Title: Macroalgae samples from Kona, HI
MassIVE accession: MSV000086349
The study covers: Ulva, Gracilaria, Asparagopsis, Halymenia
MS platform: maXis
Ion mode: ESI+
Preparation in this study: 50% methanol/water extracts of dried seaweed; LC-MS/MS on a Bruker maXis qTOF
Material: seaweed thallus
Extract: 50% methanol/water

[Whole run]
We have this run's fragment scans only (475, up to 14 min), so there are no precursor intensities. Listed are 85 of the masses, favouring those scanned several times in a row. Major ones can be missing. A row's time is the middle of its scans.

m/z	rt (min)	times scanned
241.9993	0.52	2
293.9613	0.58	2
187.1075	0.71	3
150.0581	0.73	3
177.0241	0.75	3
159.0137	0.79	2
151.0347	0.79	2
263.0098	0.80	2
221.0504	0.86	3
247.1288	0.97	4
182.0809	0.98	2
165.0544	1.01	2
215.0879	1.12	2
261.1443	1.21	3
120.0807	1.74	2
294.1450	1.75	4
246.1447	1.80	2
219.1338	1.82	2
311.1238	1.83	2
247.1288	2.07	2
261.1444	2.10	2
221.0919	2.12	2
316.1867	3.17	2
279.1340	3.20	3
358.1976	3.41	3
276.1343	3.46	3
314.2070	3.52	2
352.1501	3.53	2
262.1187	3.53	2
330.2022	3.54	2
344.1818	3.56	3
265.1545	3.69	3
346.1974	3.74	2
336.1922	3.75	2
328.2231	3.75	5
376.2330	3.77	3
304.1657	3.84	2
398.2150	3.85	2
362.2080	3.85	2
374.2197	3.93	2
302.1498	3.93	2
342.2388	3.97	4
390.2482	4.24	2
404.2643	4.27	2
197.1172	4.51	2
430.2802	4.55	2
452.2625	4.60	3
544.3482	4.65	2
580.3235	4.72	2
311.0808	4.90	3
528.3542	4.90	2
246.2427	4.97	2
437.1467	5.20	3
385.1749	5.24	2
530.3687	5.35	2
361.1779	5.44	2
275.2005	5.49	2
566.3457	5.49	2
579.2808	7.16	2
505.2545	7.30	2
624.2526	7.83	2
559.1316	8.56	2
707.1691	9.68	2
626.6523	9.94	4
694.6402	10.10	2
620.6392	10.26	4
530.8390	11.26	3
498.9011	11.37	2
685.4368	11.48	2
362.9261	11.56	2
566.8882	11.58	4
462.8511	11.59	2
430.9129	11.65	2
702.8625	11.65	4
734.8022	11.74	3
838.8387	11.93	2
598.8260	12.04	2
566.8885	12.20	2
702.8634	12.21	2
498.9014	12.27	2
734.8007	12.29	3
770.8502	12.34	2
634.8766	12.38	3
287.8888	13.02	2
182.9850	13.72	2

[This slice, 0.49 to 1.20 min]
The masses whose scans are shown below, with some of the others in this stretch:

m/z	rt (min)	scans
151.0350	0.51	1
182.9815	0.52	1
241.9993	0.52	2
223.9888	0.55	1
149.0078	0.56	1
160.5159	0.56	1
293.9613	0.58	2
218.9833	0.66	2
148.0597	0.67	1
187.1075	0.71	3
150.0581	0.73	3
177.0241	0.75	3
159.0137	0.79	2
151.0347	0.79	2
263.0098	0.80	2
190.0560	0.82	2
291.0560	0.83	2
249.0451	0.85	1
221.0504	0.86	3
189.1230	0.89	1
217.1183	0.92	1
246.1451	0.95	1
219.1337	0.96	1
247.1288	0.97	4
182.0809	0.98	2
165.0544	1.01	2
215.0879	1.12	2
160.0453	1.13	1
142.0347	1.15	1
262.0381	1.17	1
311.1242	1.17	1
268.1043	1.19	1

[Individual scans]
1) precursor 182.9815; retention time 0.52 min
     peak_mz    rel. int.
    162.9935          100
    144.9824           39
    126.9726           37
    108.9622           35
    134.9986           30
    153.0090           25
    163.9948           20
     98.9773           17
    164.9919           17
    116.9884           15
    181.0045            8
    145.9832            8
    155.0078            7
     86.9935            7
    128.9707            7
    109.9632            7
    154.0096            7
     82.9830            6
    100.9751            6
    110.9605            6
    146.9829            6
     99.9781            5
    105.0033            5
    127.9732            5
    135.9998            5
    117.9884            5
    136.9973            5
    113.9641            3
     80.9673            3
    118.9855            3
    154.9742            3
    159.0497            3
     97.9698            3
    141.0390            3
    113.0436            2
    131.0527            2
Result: Reads as inorganic or metal-containing ion.

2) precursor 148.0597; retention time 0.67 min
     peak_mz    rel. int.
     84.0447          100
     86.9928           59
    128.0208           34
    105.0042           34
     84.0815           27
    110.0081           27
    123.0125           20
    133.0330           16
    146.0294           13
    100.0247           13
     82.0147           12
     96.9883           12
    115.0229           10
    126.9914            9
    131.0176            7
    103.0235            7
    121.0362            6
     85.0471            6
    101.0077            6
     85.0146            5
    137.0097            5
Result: Best ion formula, uncertain: C5H10NO4+. The call may need more than this one scan. Much of the strong signal is not assigned to this ion.

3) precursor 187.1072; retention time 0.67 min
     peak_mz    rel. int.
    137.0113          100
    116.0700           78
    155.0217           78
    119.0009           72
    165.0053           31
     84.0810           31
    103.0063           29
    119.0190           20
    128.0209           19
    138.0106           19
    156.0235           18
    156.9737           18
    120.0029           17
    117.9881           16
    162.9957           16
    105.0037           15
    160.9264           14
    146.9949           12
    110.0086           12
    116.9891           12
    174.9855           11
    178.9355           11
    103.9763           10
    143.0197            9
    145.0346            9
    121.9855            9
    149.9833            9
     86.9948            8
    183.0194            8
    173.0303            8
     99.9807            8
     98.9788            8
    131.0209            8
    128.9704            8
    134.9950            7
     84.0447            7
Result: By mass alone: 116.0700 C5H10NO2+, 84.0810 C5H10N+, 84.0447 C4H6NO+. Commonly read as 84.0810 (lysine or pipecolate immonium), though other structures fit. Formula: undetermined. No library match.

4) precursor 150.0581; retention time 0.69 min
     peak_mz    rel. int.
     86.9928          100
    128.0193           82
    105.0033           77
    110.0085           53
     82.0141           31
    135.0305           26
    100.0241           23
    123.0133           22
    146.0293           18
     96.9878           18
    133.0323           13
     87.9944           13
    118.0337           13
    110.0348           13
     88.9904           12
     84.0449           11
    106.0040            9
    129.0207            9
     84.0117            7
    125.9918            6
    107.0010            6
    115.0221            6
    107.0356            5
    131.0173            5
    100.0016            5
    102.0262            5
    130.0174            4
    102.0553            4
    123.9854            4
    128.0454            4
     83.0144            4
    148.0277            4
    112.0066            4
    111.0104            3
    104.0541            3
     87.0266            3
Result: Losses from the precursor: NH3 to 133.0323. Formula: undetermined. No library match.

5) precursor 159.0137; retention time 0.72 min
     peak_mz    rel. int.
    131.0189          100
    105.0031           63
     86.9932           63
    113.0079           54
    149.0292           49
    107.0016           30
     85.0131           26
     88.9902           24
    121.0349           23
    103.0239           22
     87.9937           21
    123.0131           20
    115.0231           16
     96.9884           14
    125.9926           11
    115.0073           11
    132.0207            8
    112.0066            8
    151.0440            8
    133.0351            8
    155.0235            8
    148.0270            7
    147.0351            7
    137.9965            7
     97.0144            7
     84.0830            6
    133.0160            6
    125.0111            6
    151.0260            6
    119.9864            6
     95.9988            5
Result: Losses from the precursor: CO to 131.0189, CO2 to 115.0231, CH2O2 to 113.0079, C2H2O3 to 85.0131. Formula: undetermined. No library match.

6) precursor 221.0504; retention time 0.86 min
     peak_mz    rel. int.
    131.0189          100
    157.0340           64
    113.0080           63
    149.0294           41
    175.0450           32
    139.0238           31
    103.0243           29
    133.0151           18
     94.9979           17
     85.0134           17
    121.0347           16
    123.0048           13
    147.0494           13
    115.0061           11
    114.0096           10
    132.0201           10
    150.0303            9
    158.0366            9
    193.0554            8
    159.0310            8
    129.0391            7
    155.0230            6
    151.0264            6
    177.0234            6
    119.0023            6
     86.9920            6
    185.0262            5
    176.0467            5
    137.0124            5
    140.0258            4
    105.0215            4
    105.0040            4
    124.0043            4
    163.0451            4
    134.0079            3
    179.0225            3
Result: Losses from the precursor: CH2O2 to 175.0450, CH2O2 + H2O to 157.0340, C2H2O3 to 147.0494. Formula: undetermined. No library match.

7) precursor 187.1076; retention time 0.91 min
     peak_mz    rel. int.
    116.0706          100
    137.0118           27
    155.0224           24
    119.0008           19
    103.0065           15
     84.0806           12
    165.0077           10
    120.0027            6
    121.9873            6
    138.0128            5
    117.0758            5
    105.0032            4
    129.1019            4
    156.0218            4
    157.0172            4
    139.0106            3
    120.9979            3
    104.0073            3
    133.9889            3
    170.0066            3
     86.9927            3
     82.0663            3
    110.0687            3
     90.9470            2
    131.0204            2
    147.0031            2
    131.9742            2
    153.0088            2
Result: Likely formula C8H14N2O3 ([M+H]+, ion C8H15N2O3+). Class: Carboxylic acids and derivatives.
Fragment ions:
129.1019 C6H13N2O+ loss of C2H2O2
116.0706 C5H10NO2+ loss of C3H5NO
84.0806 C5H10N+

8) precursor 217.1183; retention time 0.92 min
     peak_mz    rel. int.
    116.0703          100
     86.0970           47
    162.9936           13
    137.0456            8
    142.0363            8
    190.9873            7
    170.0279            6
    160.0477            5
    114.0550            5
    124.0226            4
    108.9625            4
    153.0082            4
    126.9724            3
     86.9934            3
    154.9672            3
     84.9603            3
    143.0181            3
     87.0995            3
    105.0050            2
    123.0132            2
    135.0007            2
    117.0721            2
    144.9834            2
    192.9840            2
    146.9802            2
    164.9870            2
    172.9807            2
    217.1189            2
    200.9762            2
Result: Likely formula C9H16N2O4 ([M+H]+, ion C9H17N2O4+). Class: Carboxylic acids and derivatives.
Fragment ions:
217.1189 C9H17N2O4+ (precursor)
116.0703 C5H10NO2+
114.0550 C5H8NO2+
86.0970 C5H12N+

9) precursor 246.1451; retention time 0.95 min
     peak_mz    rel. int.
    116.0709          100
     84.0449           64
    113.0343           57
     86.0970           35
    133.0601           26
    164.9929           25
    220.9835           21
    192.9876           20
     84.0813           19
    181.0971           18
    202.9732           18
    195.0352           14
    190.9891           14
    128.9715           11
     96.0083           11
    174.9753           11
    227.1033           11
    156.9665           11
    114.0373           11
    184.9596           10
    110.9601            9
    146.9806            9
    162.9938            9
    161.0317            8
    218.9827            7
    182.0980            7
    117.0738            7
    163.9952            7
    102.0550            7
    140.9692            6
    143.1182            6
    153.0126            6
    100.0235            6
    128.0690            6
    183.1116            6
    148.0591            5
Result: Best ion formula, uncertain: C10H20N3O4+. Class: Carboxylic acids and derivatives.
Fragment ions:
181.0971 C9H13N2O2+
143.1182 C7H15N2O+
133.0601 C4H9N2O3+
116.0709 C5H10NO2+
113.0343 C4H5N2O2+
102.0550 C4H8NO2+
96.0083 C4H2NO2+
86.0970 C5H12N+
84.0813 C5H10N+
84.0449 C4H6NO+

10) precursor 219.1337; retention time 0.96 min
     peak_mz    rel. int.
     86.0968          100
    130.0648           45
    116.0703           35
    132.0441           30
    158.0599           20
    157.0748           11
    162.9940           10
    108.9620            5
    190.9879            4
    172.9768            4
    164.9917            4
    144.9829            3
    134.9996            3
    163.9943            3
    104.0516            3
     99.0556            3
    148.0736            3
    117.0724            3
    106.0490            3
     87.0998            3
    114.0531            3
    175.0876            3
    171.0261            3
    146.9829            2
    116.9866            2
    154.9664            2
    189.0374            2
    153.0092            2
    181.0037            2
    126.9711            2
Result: Likely formula C9H18N2O4 ([M+H]+, ion C9H19N2O4+). Class: Carboxylic acids and derivatives.
Fragment ions:
130.0648 C9H8N+
116.0703 C5H10NO2+
86.0968 C5H12N+

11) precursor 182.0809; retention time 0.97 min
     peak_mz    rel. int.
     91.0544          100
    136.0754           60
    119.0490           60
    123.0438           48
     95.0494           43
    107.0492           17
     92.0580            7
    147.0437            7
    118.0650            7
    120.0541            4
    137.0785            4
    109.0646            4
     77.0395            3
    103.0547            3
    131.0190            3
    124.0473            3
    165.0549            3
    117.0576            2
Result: Tyrosine, C9H11NO3, [M+H]+, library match (level 2). SMILES NC(Cc1ccc(O)cc1)C(=O)O. Belongs to Organic acids and derivatives / Carboxylic acids and derivatives.
Fragment ions:
165.0549 C9H9O3+ loss of NH3
147.0437 C9H7O2+ loss of H2O + NH3
136.0754 C8H10NO+ tyrosine immonium
123.0438 C7H7O2+ loss of C2H5NO
119.0490 C8H7O+ loss of CH5NO2
118.0650 C8H8N+ loss of CH2O2 + H2O
109.0646 C7H9O+ (piece *Cc1ccc(O)cc1)
107.0492 C7H7O+ hydroxybenzyl
103.0547 C8H7+ loss of CH5NO3
95.0494 C6H7O+ (piece *c1ccc(O)cc1)
91.0544 C7H7+ benzyl/tropylium
77.0395 C6H5+ phenyl

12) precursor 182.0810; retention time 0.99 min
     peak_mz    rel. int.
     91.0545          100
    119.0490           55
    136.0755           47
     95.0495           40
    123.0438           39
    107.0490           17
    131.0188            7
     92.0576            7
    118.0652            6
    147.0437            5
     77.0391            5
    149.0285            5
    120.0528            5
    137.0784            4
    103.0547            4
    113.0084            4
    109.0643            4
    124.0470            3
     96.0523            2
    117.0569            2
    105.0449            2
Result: Putatively Tyrosine (C9H11NO3, [M+H]+): NC(Cc1ccc(O)cc1)C(=O)O Isomers are not excluded. Compound class: Organic acids and derivatives / Carboxylic acids and derivatives.
Fragment ions:
147.0437 C9H7O2+ loss of H2O + NH3
136.0755 C8H10NO+ tyrosine immonium
123.0438 C7H7O2+ loss of C2H5NO
119.0490 C8H7O+ loss of CH5NO2
109.0643 C7H9O+ (piece *Cc1ccc(O)cc1)
107.0490 C7H7O+ hydroxybenzyl
95.0495 C6H7O+ (piece *c1ccc(O)cc1)
91.0545 C7H7+ benzyl/tropylium
77.0391 C6H5+ phenyl

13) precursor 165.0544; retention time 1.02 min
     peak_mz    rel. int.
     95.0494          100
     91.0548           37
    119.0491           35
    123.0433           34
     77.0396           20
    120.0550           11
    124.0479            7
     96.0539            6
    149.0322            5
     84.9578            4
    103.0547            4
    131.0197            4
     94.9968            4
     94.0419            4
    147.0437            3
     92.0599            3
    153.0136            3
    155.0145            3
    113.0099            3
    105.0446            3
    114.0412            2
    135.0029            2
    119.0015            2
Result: Elutes with scan 11, and the two masses fit one molecule, C9H11NO3, as [M+H]+ there and [M+H-NH3]+ here. The ion is then C9H9O3+.
Fragment ions:
123.0433 C7H7O2+ loss of C2H2O
119.0491 C8H7O+ loss of CH2O2
95.0494 C6H7O+ loss of C3H2O2
91.0548 C7H7+ loss of C2H2O3

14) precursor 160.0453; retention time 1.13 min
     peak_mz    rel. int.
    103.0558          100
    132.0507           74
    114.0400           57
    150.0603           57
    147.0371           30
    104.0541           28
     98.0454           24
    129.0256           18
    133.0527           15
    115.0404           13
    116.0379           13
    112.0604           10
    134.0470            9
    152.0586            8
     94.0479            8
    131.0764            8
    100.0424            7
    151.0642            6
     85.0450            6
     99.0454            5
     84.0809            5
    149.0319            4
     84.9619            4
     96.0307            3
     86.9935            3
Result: Losses from the precursor: CO to 132.0507, CH2O2 to 114.0400. Formula: undetermined. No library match.

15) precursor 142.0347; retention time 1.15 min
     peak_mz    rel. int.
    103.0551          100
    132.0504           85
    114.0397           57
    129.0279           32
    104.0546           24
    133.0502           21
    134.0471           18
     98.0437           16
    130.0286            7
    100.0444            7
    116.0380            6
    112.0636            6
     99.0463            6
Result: Losses from the precursor: CO to 114.0397, CO2 to 98.0437. Formula: undetermined. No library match.

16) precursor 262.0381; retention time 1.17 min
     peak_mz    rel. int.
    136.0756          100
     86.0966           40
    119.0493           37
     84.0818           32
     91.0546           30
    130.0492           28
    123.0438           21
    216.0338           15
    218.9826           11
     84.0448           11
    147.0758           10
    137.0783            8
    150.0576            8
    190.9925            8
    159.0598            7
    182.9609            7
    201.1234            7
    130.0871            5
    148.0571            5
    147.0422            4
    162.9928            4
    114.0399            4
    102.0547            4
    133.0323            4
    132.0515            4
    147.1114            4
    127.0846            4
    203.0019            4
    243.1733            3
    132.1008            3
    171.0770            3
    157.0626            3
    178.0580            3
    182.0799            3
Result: Likely formula C9H11NO6S ([M+H]+, ion C9H12NO6S+). Class: Carboxylic acids and derivatives.
Ranked candidates for C9H11NO6S [M+H]+:
tyrosine O-sulfate, NC(Cc1ccc(OS(=O)(=O)O)cc1)C(=O)O: 0.39
N-sulfotyrosine, O=C(O)C(Cc1ccc(O)cc1)NS(=O)(=O)O: 0.13
not listed: 0.48
Fragment ions:
218.9826 C6H5NO6S+•
136.0756 C8H10NO+
133.0323 C5H9O2S+
130.0871 C6H12NO2+
130.0492 C5H8NO3+
123.0438 C7H7O2+
119.0493 C8H7O+
102.0547 C4H8NO2+
91.0546 C7H7+
84.0448 C4H6NO+

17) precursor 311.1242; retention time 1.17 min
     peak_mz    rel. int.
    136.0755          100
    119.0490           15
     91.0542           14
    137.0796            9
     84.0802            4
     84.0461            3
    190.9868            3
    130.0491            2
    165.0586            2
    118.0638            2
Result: [M+H]+ of C14H18N2O6; a weak lead is tyrosylglutamic acid, NC(Cc1ccc(O)cc1)C(=O)NC(CCC(=O)O)C(=O)O or something close to it. Class: Carboxylic acids and derivatives.
Fragment ions:
136.0755 C8H10NO+
119.0490 C8H7O+
91.0542 C7H7+

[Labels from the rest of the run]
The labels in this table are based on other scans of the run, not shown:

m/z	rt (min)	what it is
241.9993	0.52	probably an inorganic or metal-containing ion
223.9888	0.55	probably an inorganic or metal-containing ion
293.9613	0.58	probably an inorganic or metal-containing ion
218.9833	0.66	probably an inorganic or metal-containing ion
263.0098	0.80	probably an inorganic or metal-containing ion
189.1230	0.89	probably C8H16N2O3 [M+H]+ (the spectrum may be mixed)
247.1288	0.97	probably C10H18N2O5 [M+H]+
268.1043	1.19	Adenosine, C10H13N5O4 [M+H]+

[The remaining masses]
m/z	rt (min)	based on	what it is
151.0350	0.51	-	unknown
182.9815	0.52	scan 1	probably an inorganic or metal-containing ion
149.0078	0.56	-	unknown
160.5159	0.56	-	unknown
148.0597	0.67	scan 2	tentatively C5H10NO4+ (the spectrum may be mixed)
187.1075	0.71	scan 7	probably C8H14N2O3 [M+H]+
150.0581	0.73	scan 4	unknown
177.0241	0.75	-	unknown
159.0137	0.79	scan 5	unknown
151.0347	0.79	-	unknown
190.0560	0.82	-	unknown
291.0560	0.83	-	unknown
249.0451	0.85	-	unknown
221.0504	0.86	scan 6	unknown
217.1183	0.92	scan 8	probably C9H16N2O4 [M+H]+
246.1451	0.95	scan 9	tentatively C10H20N3O4+
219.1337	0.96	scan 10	probably C9H18N2O4 [M+H]+
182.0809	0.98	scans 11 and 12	putatively Tyrosine, C9H11NO3 [M+H]+
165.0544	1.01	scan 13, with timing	probably [M+H-NH3]+ of the molecule that gives 182.0809 (putatively Tyrosine)
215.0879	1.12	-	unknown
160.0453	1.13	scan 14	unknown
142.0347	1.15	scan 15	unknown
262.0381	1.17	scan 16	probably C9H11NO6S [M+H]+
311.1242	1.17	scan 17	tentatively tyrosylglutamic acid or an isomer, C14H18N2O6 [M+H]+

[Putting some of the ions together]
- At 0.98 min, 2 masses probably come from one molecule, putatively Tyrosine (C9H11NO3): 182.0809 [M+H]+ and 165.0544 [M+H-NH3]+.